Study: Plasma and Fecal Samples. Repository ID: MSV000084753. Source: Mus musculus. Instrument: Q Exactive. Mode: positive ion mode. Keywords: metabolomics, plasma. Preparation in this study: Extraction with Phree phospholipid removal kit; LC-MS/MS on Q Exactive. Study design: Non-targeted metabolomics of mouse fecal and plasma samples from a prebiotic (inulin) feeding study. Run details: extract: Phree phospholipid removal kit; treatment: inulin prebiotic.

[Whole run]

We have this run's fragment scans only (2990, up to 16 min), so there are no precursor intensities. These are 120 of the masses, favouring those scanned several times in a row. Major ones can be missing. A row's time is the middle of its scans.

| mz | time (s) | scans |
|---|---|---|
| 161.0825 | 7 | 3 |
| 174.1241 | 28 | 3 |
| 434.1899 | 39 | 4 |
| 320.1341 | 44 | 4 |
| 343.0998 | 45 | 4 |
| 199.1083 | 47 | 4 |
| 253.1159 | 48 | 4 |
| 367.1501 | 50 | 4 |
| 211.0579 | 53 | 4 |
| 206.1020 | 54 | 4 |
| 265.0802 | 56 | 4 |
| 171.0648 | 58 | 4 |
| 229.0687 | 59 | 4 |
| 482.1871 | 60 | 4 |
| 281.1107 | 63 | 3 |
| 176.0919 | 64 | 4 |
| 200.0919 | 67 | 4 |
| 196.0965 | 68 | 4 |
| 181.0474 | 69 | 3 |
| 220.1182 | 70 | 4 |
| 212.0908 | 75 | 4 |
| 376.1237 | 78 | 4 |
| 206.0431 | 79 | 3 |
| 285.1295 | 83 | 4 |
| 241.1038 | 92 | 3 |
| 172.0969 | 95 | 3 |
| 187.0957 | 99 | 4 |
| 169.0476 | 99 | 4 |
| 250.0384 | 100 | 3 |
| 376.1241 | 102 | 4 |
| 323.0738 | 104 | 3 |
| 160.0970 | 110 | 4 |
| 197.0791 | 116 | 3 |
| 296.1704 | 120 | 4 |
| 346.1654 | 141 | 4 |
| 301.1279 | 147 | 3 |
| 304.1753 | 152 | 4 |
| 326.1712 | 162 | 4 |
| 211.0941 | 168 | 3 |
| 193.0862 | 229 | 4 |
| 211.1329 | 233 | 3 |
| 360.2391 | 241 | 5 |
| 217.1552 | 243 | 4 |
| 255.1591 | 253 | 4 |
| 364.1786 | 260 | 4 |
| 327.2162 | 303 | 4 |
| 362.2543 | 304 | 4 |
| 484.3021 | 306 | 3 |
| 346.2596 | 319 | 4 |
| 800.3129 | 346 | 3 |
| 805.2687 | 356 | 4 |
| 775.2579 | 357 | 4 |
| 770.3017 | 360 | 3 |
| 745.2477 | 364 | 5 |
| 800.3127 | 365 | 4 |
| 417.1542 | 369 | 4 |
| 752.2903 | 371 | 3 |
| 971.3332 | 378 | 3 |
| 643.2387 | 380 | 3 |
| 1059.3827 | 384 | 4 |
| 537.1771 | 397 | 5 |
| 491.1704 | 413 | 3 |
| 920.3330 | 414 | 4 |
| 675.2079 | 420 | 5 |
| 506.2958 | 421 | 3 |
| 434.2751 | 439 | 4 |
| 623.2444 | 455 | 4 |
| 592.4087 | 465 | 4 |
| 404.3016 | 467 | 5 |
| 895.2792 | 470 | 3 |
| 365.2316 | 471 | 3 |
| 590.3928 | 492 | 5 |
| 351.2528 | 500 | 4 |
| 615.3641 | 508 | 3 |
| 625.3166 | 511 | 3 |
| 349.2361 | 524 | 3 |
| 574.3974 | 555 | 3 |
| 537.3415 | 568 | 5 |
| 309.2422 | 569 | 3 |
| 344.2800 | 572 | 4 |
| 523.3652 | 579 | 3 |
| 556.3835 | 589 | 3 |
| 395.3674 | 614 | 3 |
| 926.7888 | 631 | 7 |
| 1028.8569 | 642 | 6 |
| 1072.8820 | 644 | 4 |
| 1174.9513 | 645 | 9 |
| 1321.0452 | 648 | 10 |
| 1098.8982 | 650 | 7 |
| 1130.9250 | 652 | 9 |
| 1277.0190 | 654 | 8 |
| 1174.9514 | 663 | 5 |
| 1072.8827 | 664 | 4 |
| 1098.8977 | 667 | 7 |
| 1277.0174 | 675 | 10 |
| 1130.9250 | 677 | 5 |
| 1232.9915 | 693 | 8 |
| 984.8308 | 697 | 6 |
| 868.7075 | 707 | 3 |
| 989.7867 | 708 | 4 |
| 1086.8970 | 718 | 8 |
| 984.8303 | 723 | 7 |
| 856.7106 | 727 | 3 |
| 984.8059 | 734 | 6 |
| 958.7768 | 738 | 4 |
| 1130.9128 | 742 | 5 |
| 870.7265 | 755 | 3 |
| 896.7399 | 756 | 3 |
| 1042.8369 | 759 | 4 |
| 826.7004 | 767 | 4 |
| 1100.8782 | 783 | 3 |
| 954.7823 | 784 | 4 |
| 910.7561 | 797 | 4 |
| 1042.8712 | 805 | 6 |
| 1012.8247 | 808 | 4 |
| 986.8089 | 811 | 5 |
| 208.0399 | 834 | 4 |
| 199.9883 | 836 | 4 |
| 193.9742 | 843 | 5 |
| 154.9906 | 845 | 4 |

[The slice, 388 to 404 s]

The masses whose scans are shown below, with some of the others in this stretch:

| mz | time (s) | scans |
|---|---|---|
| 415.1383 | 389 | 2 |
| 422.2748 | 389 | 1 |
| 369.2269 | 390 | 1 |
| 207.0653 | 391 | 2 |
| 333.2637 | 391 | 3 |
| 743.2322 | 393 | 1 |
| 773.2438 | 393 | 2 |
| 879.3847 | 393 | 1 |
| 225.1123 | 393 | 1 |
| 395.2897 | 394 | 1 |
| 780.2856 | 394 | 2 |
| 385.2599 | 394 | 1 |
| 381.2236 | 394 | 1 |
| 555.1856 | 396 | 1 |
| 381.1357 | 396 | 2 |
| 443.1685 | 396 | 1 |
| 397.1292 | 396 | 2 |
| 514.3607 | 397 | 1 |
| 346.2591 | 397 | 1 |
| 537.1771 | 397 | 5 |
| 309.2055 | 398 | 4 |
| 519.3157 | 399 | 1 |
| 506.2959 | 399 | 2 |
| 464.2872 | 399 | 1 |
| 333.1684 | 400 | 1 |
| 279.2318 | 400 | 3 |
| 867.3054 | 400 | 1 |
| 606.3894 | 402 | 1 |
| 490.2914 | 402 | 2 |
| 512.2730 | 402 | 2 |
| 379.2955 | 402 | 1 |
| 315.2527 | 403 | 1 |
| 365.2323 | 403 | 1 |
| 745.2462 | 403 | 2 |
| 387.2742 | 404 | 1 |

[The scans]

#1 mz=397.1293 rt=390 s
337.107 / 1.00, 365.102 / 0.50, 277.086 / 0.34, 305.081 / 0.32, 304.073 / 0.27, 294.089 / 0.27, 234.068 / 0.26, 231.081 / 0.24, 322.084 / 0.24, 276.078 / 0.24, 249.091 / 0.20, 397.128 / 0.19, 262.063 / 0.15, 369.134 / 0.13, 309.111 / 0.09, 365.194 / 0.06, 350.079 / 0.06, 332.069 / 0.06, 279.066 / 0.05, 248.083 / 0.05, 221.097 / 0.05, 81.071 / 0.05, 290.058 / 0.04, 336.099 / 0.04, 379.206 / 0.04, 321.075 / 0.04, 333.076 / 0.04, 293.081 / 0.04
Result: Best ion formula, uncertain: C22H21O7+. Another ion of the same compound would help confirm this. (p = 0.76).
Assigned peaks: 397.128: C22H21O7+ precursor | 369.134: C21H21O6+ loss of CO | 365.102: C21H17O6+ loss of CH4O | 337.107: C20H17O5+ loss of C2H4O2 | 333.076: C20H13O5+ | 322.084: C19H14O5+• | 321.075: C19H13O5+ loss of C3H8O2 | 305.081: C19H13O4+ loss of C3H8O3 | 304.073: C19H12O4+• | 294.089: C18H14O4+• | 293.081: C18H13O4+ loss of C4H8O3 | 279.066: C17H11O4+ loss of C5H10O3 | 277.086: C18H13O3+ loss of C4H8O4 | 276.078: C18H12O3+• | 262.063: C17H10O3+• | 249.091: C17H13O2+ loss of C5H8O5 | 234.068: C16H10O2+• | 231.081: C17H11O+ loss of C5H10O6 | 221.097: C16H13O+ loss of C6H8O6 | 81.071: C6H9+

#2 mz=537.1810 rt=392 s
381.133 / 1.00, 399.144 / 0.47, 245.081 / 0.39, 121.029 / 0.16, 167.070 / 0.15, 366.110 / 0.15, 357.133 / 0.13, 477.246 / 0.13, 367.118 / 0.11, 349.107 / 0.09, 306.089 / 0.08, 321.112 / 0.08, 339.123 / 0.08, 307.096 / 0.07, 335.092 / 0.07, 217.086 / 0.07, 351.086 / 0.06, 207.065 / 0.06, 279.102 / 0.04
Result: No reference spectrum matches. Candidate ion formulas, none certain: C26H35O8P2+ 0.09.

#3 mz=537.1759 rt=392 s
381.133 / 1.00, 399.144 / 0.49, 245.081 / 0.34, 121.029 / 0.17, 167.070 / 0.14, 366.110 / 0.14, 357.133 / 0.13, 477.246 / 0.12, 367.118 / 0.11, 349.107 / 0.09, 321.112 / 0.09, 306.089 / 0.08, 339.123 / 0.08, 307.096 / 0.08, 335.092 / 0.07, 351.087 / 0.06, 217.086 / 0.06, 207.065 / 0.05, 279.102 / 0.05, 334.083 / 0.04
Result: Ion formula C29H29O10+; adduct and structure open. (p = 0.96).
Assigned peaks: 399.144: C22H23O7+ loss of C7H6O3 | 381.133: C22H21O6+ loss of C7H8O4 | 367.118: C21H19O6+ loss of C8H10O4 | 366.110: C21H18O6+• | 357.133: C20H21O6+ loss of C9H8O4 | 351.087: C20H15O6+ loss of C9H14O4 | 349.107: C21H17O5+ loss of C8H12O5 | 339.123: C20H19O5+ loss of C9H10O5 | 335.092: C20H15O5+ | 321.112: C20H17O4+ | 307.096: C19H15O4+ | 279.102: C18H15O3+ | 245.081: C14H13O4+ | 217.086: C13H13O3+ | 207.065: C11H11O4+ | 167.070: C9H11O3+ | 121.029: C7H5O2+

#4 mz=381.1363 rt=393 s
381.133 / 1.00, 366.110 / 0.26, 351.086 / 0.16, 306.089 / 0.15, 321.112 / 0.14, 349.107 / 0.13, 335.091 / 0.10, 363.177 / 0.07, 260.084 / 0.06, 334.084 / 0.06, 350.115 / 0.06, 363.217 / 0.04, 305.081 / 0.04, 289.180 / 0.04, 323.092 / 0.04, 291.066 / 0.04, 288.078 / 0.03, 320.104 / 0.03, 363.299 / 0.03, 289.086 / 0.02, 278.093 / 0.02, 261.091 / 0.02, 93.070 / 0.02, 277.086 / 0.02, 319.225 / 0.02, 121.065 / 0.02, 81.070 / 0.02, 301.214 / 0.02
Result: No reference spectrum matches. Formula: undetermined. Small ions: 121.065 C8H9O+, 93.070 C7H9+, 81.070 C6H9+.

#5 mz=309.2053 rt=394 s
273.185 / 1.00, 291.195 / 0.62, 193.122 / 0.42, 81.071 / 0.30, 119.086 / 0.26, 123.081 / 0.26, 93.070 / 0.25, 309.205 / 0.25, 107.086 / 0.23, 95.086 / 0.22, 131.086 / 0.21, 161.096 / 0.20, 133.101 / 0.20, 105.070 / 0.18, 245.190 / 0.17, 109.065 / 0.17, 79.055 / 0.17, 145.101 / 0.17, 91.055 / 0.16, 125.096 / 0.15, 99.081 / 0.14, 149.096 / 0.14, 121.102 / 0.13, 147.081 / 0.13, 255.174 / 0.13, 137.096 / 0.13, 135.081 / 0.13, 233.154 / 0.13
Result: Ion formula C18H29O4+; adduct and structure open. (p = 1.00).
Assigned peaks: 309.205: C18H29O4+ precursor | 291.195: C18H27O3+ loss of H2O | 273.185: C18H25O2+ loss of 2 H2O | 255.174: C18H23O+ loss of 3 H2O | 245.190: C17H25O+ loss of CH2O2 + H2O | 233.154: C15H21O2+ loss of C3H8O2 | 193.122: C12H17O2+ loss of C6H12O2 | 161.096: C11H13O+ loss of C7H16O3 | 149.096: C10H13O+ loss of C8H16O3 | 147.081: C10H11O+ loss of C8H18O3 | 145.101: C11H13+ loss of C7H16O4 | 137.096: C9H13O+ loss of C9H16O3 | 135.081: C9H11O+ loss of C9H18O3 | 133.101: C10H13+ loss of C8H16O4 | 131.086: C10H11+ loss of C8H18O4 | 125.096: C8H13O+ loss of C10H16O3 | 123.081: C8H11O+ loss of C10H18O3 | 121.102: C9H13+ loss of C9H16O4 | 119.086: C9H11+ loss of C9H18O4 | 109.065: C7H9O+ | 107.086: C8H11+ | 105.070: C8H9+ | 99.081: C6H11O+ | 95.086: C7H11+ | 93.070: C7H9+ | 91.055: C7H7+ | 81.071: C6H9+ | 79.055: C6H7+

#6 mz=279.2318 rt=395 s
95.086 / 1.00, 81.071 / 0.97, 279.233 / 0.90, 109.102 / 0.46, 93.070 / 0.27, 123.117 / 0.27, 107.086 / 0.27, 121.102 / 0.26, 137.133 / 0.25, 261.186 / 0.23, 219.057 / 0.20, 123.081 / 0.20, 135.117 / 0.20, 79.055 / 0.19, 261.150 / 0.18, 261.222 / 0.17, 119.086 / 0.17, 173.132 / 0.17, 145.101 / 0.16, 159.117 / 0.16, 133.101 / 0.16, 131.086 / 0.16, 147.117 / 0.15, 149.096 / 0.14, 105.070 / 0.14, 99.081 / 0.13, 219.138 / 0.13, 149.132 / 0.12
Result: Likely the lipid FA 18:3 (C18H30O2, [M+H]+). (p = 0.81).
Assigned peaks: 279.233: C18H31O2+ precursor | 261.222: C18H29O+ loss of H2O | 149.132: C11H17+ loss of C7H14O2 | 149.096: C10H13O+ loss of C8H18O | 147.117: C11H15+ loss of C7H16O2 | 145.101: C11H13+ | 137.133: C10H17+ loss of C8H14O2 | 135.117: C10H15+ loss of C8H16O2 | 133.101: C10H13+ loss of C8H18O2 | 131.086: C10H11+ | 123.117: C9H15+ loss of C9H16O2 | 123.081: C8H11O+ loss of C10H20O | 121.102: C9H13+ loss of C9H18O2 | 119.086: C9H11+ loss of C9H20O2 | 109.102: C8H13+ loss of C10H18O2 | 107.086: C8H11+ loss of C10H20O2 | 105.070: C8H9+ loss of C10H22O2 | 99.081: C6H11O+ loss of C12H20O | 95.086: C7H11+ loss of C11H20O2 | 93.070: C7H9+ loss of C11H22O2 | 81.071: C6H9+ loss of C12H22O2 | 79.055: C6H7+

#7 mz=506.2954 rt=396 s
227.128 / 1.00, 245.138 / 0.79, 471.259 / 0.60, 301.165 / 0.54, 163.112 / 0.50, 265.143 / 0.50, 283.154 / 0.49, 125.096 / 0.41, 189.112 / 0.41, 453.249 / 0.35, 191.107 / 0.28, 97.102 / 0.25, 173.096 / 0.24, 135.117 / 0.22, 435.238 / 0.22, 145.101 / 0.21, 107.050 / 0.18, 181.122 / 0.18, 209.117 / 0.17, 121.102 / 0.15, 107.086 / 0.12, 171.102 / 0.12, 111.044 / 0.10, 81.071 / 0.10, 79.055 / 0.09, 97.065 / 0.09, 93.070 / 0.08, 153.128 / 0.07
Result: Best ion formula, uncertain: C24H44NO10+. (p = 0.88).
Assigned peaks: 471.259: C24H39O9+ loss of H2O + NH3 | 453.249: C24H37O8+ loss of 2 H2O + NH3 | 435.238: C24H35O7+ | 301.165: C15H25O6+ | 283.154: C15H23O5+ | 265.143: C15H21O4+ | 245.138: C12H21O5+ | 227.128: C12H19O4+ | 209.117: C12H17O3+ | 191.107: C12H15O2+ | 189.112: C9H17O4+ | 181.122: C11H17O2+ | 173.096: C12H13O+ | 171.102: C9H15O3+ | 163.112: C11H15O+ | 153.128: C10H17O+ | 145.101: C11H13+ | 135.117: C10H15+ | 125.096: C8H13O+ | 121.102: C9H13+ | 111.044: C6H7O2+ | 107.086: C8H11+ | 107.050: C7H7O+ | 97.102: C7H13+ | 97.065: C6H9O+ | 93.070: C7H9+ | 81.071: C6H9+ | 79.055: C6H7+

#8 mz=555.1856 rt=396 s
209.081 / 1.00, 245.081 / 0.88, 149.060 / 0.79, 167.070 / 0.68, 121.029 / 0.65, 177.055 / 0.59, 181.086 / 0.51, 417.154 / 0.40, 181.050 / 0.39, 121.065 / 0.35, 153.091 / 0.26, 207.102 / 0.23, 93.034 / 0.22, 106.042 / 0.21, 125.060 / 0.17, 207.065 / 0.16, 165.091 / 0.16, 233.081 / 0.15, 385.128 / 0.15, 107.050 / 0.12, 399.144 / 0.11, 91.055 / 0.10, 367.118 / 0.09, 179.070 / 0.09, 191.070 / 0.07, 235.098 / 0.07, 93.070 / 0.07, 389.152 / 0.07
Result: Ion C29H31O11+, likely [M+H]+ of C29H30O11; structure open. (p = 0.90).
Assigned peaks: 417.154: C22H25O8+ loss of C7H6O3 | 399.144: C22H23O7+ loss of C7H8O4 | 385.128: C21H21O7+ loss of C8H10O4 | 367.118: C21H19O6+ loss of C8H12O5 | 245.081: C14H13O4+ | 235.098: C13H15O4+ | 233.081: C13H13O4+ | 209.081: C11H13O4+ | 207.102: C12H15O3+ | 207.065: C11H11O4+ | 191.070: C11H11O3+ | 181.086: C10H13O3+ | 181.050: C9H9O4+ | 179.070: C10H11O3+ | 177.055: C10H9O3+ | 167.070: C9H11O3+ | 165.091: C10H13O2+ | 153.091: C9H13O2+ | 149.060: C9H9O2+ | 125.060: C7H9O2+ | 121.065: C8H9O+ | 121.029: C7H5O2+ | 107.050: C7H7O+ | 106.042: C7H6O+• | 93.070: C7H9+ | 93.034: C6H5O+ | 91.055: C7H7+

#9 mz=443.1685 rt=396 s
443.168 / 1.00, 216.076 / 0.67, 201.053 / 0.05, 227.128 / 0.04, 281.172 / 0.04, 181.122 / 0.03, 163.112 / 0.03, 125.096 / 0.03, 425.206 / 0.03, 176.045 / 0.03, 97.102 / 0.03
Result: Ion C22H28NaO8+, likely [M+Na]+ of C22H28O8; structure open. (p = 0.98).
Assigned peaks: 443.168: C22H28NaO8+ precursor | 227.128: C12H19O4+ | 216.076: C11H13NaO3+• | 201.053: C10H10NaO3+ | 181.122: C11H17O2+ | 163.112: C11H15O+ | 125.096: C8H13O+ | 97.102: C7H13+
Chance of each structure for C22H28O8 [M+Na]+: CC=Cc1cc(OC)c(OC(CO)C(O)c2cc(OC)c(O)c(OC)c2)c(OC)c1 (in silico): 0.08 | C=CCc1cc(OC)c(OC(CO)C(O)c2cc(O)c(OC)c(OC)c2)c(OC)c1 (in silico): 0.03 | not listed: 0.89

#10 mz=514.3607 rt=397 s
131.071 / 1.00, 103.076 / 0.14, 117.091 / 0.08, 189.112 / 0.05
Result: Ion C24H52NO10+, likely [M+NH4]+ of C24H48O10; structure open. (p = 0.98). Class: Organooxygen compounds.
Assigned peaks: 189.112: C9H17O4+ | 131.071: C6H11O3+ | 117.091: C6H13O2+ | 103.076: C5H11O2+
Chance of each structure for C24H48O10 [M+NH4]+: CC(O)COC(C)COC(C)COC(C)COC(C)COC(C)COC(C)COC(C)C(=O)O (in silico): 0.13 | CC(O)COC(C)COC(C)COC(C)COC(C)COC(C)COC(C)COCCC(=O)O: 0.10 | CC(O)COC(C)COC(C)COC(C)C(=O)OC(C)COC(C)COC(C)COC(C)CO: 0.04 | not listed: 0.73

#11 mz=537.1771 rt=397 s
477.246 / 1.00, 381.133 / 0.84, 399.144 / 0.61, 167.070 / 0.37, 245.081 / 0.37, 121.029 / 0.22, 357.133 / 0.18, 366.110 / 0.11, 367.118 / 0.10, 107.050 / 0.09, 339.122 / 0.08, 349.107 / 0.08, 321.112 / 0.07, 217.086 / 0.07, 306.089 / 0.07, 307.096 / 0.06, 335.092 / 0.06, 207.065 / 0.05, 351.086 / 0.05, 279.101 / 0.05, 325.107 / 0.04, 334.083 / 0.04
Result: Ion formula C29H29O10+; adduct and structure open. (p = 0.96).
Assigned peaks: 399.144: C22H23O7+ loss of C7H6O3 | 381.133: C22H21O6+ loss of C7H8O4 | 367.118: C21H19O6+ loss of C8H10O4 | 366.110: C21H18O6+• | 357.133: C20H21O6+ loss of C9H8O4 | 351.086: C20H15O6+ loss of C9H14O4 | 349.107: C21H17O5+ loss of C8H12O5 | 339.122: C20H19O5+ loss of C9H10O5 | 335.092: C20H15O5+ | 325.107: C19H17O5+ | 321.112: C20H17O4+ | 307.096: C19H15O4+ | 279.101: C18H15O3+ | 245.081: C14H13O4+ | 217.086: C13H13O3+ | 207.065: C11H11O4+ | 167.070: C9H11O3+ | 121.029: C7H5O2+ | 107.050: C7H7O+

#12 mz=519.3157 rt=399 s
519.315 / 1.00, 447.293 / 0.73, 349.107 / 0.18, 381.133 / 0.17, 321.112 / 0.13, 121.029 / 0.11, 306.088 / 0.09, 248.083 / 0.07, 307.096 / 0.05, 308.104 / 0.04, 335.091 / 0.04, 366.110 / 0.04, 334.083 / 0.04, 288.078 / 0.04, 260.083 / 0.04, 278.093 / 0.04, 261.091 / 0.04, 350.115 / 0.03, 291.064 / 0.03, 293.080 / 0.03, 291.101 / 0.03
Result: Comes out with scan 10, and together they fit one molecule, C24H48O10, as [M+NH4]+ there and [M+Na]+ here. The ion is then C24H48NaO10+.
Assigned peaks: 519.315: C24H48NaO10+ precursor | 447.293: C21H44NaO8+ loss of C3H4O2 | 121.029: C7H5O2+

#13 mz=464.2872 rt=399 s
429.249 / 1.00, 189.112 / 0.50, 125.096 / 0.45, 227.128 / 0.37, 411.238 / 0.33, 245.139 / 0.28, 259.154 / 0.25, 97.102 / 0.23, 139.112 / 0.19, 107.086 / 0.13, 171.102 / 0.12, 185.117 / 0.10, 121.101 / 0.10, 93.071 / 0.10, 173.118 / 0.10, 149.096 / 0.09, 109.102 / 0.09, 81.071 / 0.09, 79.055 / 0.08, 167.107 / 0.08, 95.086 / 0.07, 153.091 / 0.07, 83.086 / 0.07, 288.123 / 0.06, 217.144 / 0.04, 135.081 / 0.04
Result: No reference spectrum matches. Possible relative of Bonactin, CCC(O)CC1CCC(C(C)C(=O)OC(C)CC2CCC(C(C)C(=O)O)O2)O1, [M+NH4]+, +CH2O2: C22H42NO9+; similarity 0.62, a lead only. Candidate ion formulas, none certain: C22H42NO9+ 0.27. Small ions: 173.118 C9H17O3+, 171.102 C9H15O3+, 149.096 C10H13O+, 139.112 C9H15O+, 125.096 C8H13O+, 121.101 C9H13+, 109.102 C8H13+, 107.086 C8H11+, 97.102 C7H13+, 95.086 C7H11+, 93.071 C7H9+, 83.086 C6H11+, 81.071 C6H9+, 79.055 C6H7+.

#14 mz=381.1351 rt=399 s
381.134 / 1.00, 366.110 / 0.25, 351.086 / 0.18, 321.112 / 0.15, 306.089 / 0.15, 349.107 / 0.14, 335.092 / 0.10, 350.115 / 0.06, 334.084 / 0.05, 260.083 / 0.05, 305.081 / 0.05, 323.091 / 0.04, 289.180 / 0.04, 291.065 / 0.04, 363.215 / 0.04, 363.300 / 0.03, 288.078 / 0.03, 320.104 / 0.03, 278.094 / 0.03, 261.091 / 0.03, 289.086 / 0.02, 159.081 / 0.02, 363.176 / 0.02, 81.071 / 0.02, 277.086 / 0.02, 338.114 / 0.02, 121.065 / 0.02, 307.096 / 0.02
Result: Ion formula C22H21O6+; adduct and structure open. (p = 0.99).
Assigned peaks: 381.134: C22H21O6+ precursor | 366.110: C21H18O6+• | 351.086: C20H15O6+ loss of C2H6 | 350.115: C21H18O5+• | 349.107: C21H17O5+ loss of CH4O | 335.092: C20H15O5+ loss of C2H6O | 334.084: C20H14O5+• | 323.091: C19H15O5+ loss of C3H6O | 321.112: C20H17O4+ loss of C2H4O2 | 320.104: C20H16O4+• | 307.096: C19H15O4+ loss of C3H6O2 | 306.089: C19H14O4+• | 305.081: C19H13O4+ loss of C3H8O2 | 291.065: C18H11O4+ loss of C4H10O2 | 289.086: C19H13O3+ loss of C3H8O3 | 288.078: C19H12O3+• | 278.094: C18H14O3+• | 277.086: C18H13O3+ loss of C4H8O3 | 261.091: C18H13O2+ loss of C4H8O4 | 260.083: C18H12O2+• | 159.081: C11H11O+ | 121.065: C8H9O+ | 81.071: C6H9+

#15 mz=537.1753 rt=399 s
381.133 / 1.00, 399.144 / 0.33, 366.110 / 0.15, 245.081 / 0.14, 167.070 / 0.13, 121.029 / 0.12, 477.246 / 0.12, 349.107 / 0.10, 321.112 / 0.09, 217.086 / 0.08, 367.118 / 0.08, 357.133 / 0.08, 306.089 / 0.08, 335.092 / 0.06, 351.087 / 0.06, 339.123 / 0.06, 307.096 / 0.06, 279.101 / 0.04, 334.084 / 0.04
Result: Ion formula C29H29O10+; adduct and structure open. (p = 0.96).
Assigned peaks: 399.144: C22H23O7+ loss of C7H6O3 | 381.133: C22H21O6+ loss of C7H8O4 | 367.118: C21H19O6+ loss of C8H10O4 | 366.110: C21H18O6+• | 357.133: C20H21O6+ loss of C9H8O4 | 351.087: C20H15O6+ loss of C9H14O4 | 349.107: C21H17O5+ loss of C8H12O5 | 339.123: C20H19O5+ loss of C9H10O5 | 335.092: C20H15O5+ | 321.112: C20H17O4+ | 307.096: C19H15O4+ | 279.101: C18H15O3+ | 245.081: C14H13O4+ | 217.086: C13H13O3+ | 167.070: C9H11O3+ | 121.029: C7H5O2+

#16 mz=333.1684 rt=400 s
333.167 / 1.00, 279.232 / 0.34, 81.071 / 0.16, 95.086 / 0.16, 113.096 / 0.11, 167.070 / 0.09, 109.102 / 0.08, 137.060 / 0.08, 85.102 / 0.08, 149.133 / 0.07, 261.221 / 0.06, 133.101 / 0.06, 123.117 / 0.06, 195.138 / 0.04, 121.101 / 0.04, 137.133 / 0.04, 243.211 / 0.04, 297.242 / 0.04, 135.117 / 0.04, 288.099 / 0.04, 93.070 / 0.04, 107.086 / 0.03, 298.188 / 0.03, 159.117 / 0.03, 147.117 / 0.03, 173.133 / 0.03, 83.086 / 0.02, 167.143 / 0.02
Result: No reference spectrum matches. Formula: undetermined. Small ions: 173.133 C13H17+, 159.117 C12H15+, 149.133 C11H17+, 147.117 C11H15+, 137.133 C10H17+, 135.117 C10H15+, 133.101 C10H13+, 123.117 C9H15+, 121.101 C9H13+, 113.096 C7H13O+, 109.102 C8H13+, 107.086 C8H11+, 95.086 C7H11+, 93.070 C7H9+, 85.102 C6H13+, 83.086 C6H11+, 81.071 C6H9+.

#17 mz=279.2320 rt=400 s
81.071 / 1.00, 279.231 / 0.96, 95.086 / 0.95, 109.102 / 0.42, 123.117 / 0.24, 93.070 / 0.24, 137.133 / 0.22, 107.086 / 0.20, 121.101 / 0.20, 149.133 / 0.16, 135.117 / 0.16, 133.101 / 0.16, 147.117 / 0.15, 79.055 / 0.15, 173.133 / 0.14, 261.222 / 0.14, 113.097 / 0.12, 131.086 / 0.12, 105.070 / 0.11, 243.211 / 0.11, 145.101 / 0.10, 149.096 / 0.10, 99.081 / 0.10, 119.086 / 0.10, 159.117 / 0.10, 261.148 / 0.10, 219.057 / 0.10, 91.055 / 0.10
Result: C18H30O2, seen as [M+H]+: FA 18:3.
Assigned peaks: 279.231: C18H31O2+ precursor | 261.222: C18H29O+ loss of H2O | 243.211: C18H27+ loss of 2 H2O | 149.133: C11H17+ loss of C7H14O2 | 149.096: C10H13O+ loss of C8H18O | 147.117: C11H15+ loss of C7H16O2 | 145.101: C11H13+ | 137.133: C10H17+ loss of C8H14O2 | 135.117: C10H15+ loss of C8H16O2 | 133.101: C10H13+ loss of C8H18O2 | 131.086: C10H11+ | 123.117: C9H15+ loss of C9H16O2 | 121.101: C9H13+ loss of C9H18O2 | 119.086: C9H11+ loss of C9H20O2 | 109.102: C8H13+ loss of C10H18O2 | 107.086: C8H11+ loss of C10H20O2 | 105.070: C8H9+ loss of C10H22O2 | 95.086: C7H11+ loss of C11H20O2 | 93.070: C7H9+ loss of C11H22O2 | 91.055: C7H7+ loss of C11H24O2 | 81.071: C6H9+ loss of C12H22O2 | 79.055: C6H7+

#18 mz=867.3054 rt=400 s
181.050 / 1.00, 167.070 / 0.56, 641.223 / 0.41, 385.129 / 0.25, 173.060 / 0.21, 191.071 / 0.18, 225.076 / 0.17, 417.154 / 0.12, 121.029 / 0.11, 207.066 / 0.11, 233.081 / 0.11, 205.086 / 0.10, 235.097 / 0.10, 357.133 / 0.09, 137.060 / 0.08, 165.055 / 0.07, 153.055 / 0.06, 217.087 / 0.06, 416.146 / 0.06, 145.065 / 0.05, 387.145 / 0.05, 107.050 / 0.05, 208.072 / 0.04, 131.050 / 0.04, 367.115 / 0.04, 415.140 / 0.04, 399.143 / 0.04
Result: Ion C44H51O18+, likely [M+H]+ of C44H50O18; structure open. (p = 0.83).
Assigned peaks: 641.223: C33H37O13+ | 417.154: C22H25O8+ | 415.140: C22H23O8+ | 387.145: C21H23O7+ | 385.129: C21H21O7+ | 357.133: C20H21O6+ | 235.097: C13H15O4+ | 233.081: C13H13O4+ | 225.076: C11H13O5+ | 217.087: C13H13O3+ | 207.066: C11H11O4+ | 205.086: C12H13O3+ | 191.071: C11H11O3+ | 181.050: C9H9O4+ | 173.060: C11H9O2+ | 167.070: C9H11O3+ | 165.055: C9H9O3+ | 153.055: C8H9O3+ | 145.065: C10H9O+ | 137.060: C8H9O2+ | 131.050: C9H7O+ | 121.029: C7H5O2+ | 107.050: C7H7O+
Chance of each structure for C44H50O18 [M+H]+: COc1cc(C(=O)C(CO)Oc2c(OC)cc(C3OCC4C(c5cc(OC)c(OC(CO)C(=O)c6cc(OC)c(O)c(OC)c6)c(OC)c5)OCC34)cc2OC)cc(OC)c1O (in silico): 0.13 | not listed: 0.87

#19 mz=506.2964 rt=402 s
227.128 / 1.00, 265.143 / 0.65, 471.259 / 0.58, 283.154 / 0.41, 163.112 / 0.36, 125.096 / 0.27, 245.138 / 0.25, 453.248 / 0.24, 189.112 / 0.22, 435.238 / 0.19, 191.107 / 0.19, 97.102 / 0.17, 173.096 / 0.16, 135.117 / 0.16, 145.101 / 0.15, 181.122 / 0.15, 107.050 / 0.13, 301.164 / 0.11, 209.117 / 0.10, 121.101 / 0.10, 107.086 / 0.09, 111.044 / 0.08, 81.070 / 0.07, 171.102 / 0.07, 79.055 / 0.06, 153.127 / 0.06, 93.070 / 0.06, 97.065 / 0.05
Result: Ion C24H44NO10+, likely [M+NH4]+ of C24H40O10; structure open. (p = 0.87).
Assigned peaks: 471.259: C24H39O9+ loss of H2O + NH3 | 453.248: C24H37O8+ loss of 2 H2O + NH3 | 435.238: C24H35O7+ | 301.164: C15H25O6+ | 283.154: C15H23O5+ | 265.143: C15H21O4+ | 245.138: C12H21O5+ | 227.128: C12H19O4+ | 209.117: C12H17O3+ | 191.107: C12H15O2+ | 189.112: C9H17O4+ | 181.122: C11H17O2+ | 173.096: C12H13O+ | 171.102: C9H15O3+ | 163.112: C11H15O+ | 153.127: C10H17O+ | 145.101: C11H13+ | 135.117: C10H15+ | 125.096: C8H13O+ | 121.101: C9H13+ | 111.044: C6H7O2+ | 107.086: C8H11+ | 107.050: C7H7O+ | 97.102: C7H13+ | 97.065: C6H9O+ | 93.070: C7H9+ | 81.070: C6H9+ | 79.055: C6H7+

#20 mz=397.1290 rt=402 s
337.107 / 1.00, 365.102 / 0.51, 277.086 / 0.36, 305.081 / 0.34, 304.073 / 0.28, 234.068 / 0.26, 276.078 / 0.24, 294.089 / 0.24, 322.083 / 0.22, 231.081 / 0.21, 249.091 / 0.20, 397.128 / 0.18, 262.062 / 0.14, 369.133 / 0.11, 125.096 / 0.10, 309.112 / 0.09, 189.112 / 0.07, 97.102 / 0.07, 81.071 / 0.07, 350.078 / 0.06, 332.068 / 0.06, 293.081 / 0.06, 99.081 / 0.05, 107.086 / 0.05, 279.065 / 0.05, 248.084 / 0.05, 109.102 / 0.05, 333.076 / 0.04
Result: The ion is best explained as C22H21O7+.
Assigned peaks: 397.128: C22H21O7+ precursor | 369.133: C21H21O6+ loss of CO | 365.102: C21H17O6+ loss of CH4O | 337.107: C20H17O5+ loss of C2H4O2 | 333.076: C20H13O5+ | 322.083: C19H14O5+• | 309.112: C19H17O4+ loss of C3H4O3 | 305.081: C19H13O4+ loss of C3H8O3 | 304.073: C19H12O4+• | 294.089: C18H14O4+• | 293.081: C18H13O4+ loss of C4H8O3 | 279.065: C17H11O4+ loss of C5H10O3 | 277.086: C18H13O3+ loss of C4H8O4 | 276.078: C18H12O3+• | 262.062: C17H10O3+• | 249.091: C17H13O2+ loss of C5H8O5 | 234.068: C16H10O2+• | 231.081: C17H11O+ loss of C5H10O6 | 125.096: C8H13O+ | 109.102: C8H13+ | 107.086: C8H11+ | 99.081: C6H11O+ | 97.102: C7H13+ | 81.071: C6H9+

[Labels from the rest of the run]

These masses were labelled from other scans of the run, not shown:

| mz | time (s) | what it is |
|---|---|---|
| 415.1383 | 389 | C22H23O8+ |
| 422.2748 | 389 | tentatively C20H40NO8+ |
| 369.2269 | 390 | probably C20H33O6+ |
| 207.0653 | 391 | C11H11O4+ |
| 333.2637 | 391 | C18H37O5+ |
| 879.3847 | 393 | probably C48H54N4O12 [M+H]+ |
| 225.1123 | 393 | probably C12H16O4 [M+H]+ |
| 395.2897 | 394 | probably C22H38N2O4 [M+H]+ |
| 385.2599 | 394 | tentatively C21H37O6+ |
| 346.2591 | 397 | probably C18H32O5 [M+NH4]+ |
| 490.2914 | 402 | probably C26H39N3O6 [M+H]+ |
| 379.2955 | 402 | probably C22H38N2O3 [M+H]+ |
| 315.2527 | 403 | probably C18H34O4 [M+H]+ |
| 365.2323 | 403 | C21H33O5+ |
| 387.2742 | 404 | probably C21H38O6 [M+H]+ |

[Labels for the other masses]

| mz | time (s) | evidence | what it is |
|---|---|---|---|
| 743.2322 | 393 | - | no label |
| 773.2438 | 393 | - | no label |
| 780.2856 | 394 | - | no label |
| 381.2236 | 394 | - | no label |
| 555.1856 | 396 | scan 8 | probably C29H30O11 [M+H]+ |
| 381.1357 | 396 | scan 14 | C22H21O6+ |
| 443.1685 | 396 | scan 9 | probably C22H28O8 [M+Na]+ |
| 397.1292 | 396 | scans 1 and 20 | tentatively C22H21O7+ |
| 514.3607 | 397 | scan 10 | probably C24H48O10 [M+NH4]+ |
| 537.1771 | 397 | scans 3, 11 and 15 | C29H29O10+ |
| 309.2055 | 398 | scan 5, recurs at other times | C18H29O4+ (perhaps background, or a peak's tail) |
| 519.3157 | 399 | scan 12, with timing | probably [M+Na]+ of the molecule that gives 514.3607 (C24H48O10) |
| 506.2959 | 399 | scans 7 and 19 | probably C24H40O10 [M+NH4]+ |
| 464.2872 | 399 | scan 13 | no label |
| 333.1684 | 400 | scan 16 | no label |
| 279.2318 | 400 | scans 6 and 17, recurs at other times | likely FA 18:3, C18H30O2 [M+H]+ (perhaps background, or a peak's tail) |
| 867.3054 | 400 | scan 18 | probably C44H50O18 [M+H]+ |
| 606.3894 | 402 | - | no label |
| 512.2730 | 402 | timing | probably [M+Na]+ of the molecule that gives 490.2914 (C26H39N3O6) |
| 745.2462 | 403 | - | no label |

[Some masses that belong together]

- At 397 s, 2 masses probably come from one molecule, C24H48O10: 514.3607 [M+NH4]+ and 519.3157 [M+Na]+.
- At 402 s, 2 masses probably come from one molecule, C26H39N3O6: 490.2914 [M+H]+ and 512.2730 [M+Na]+.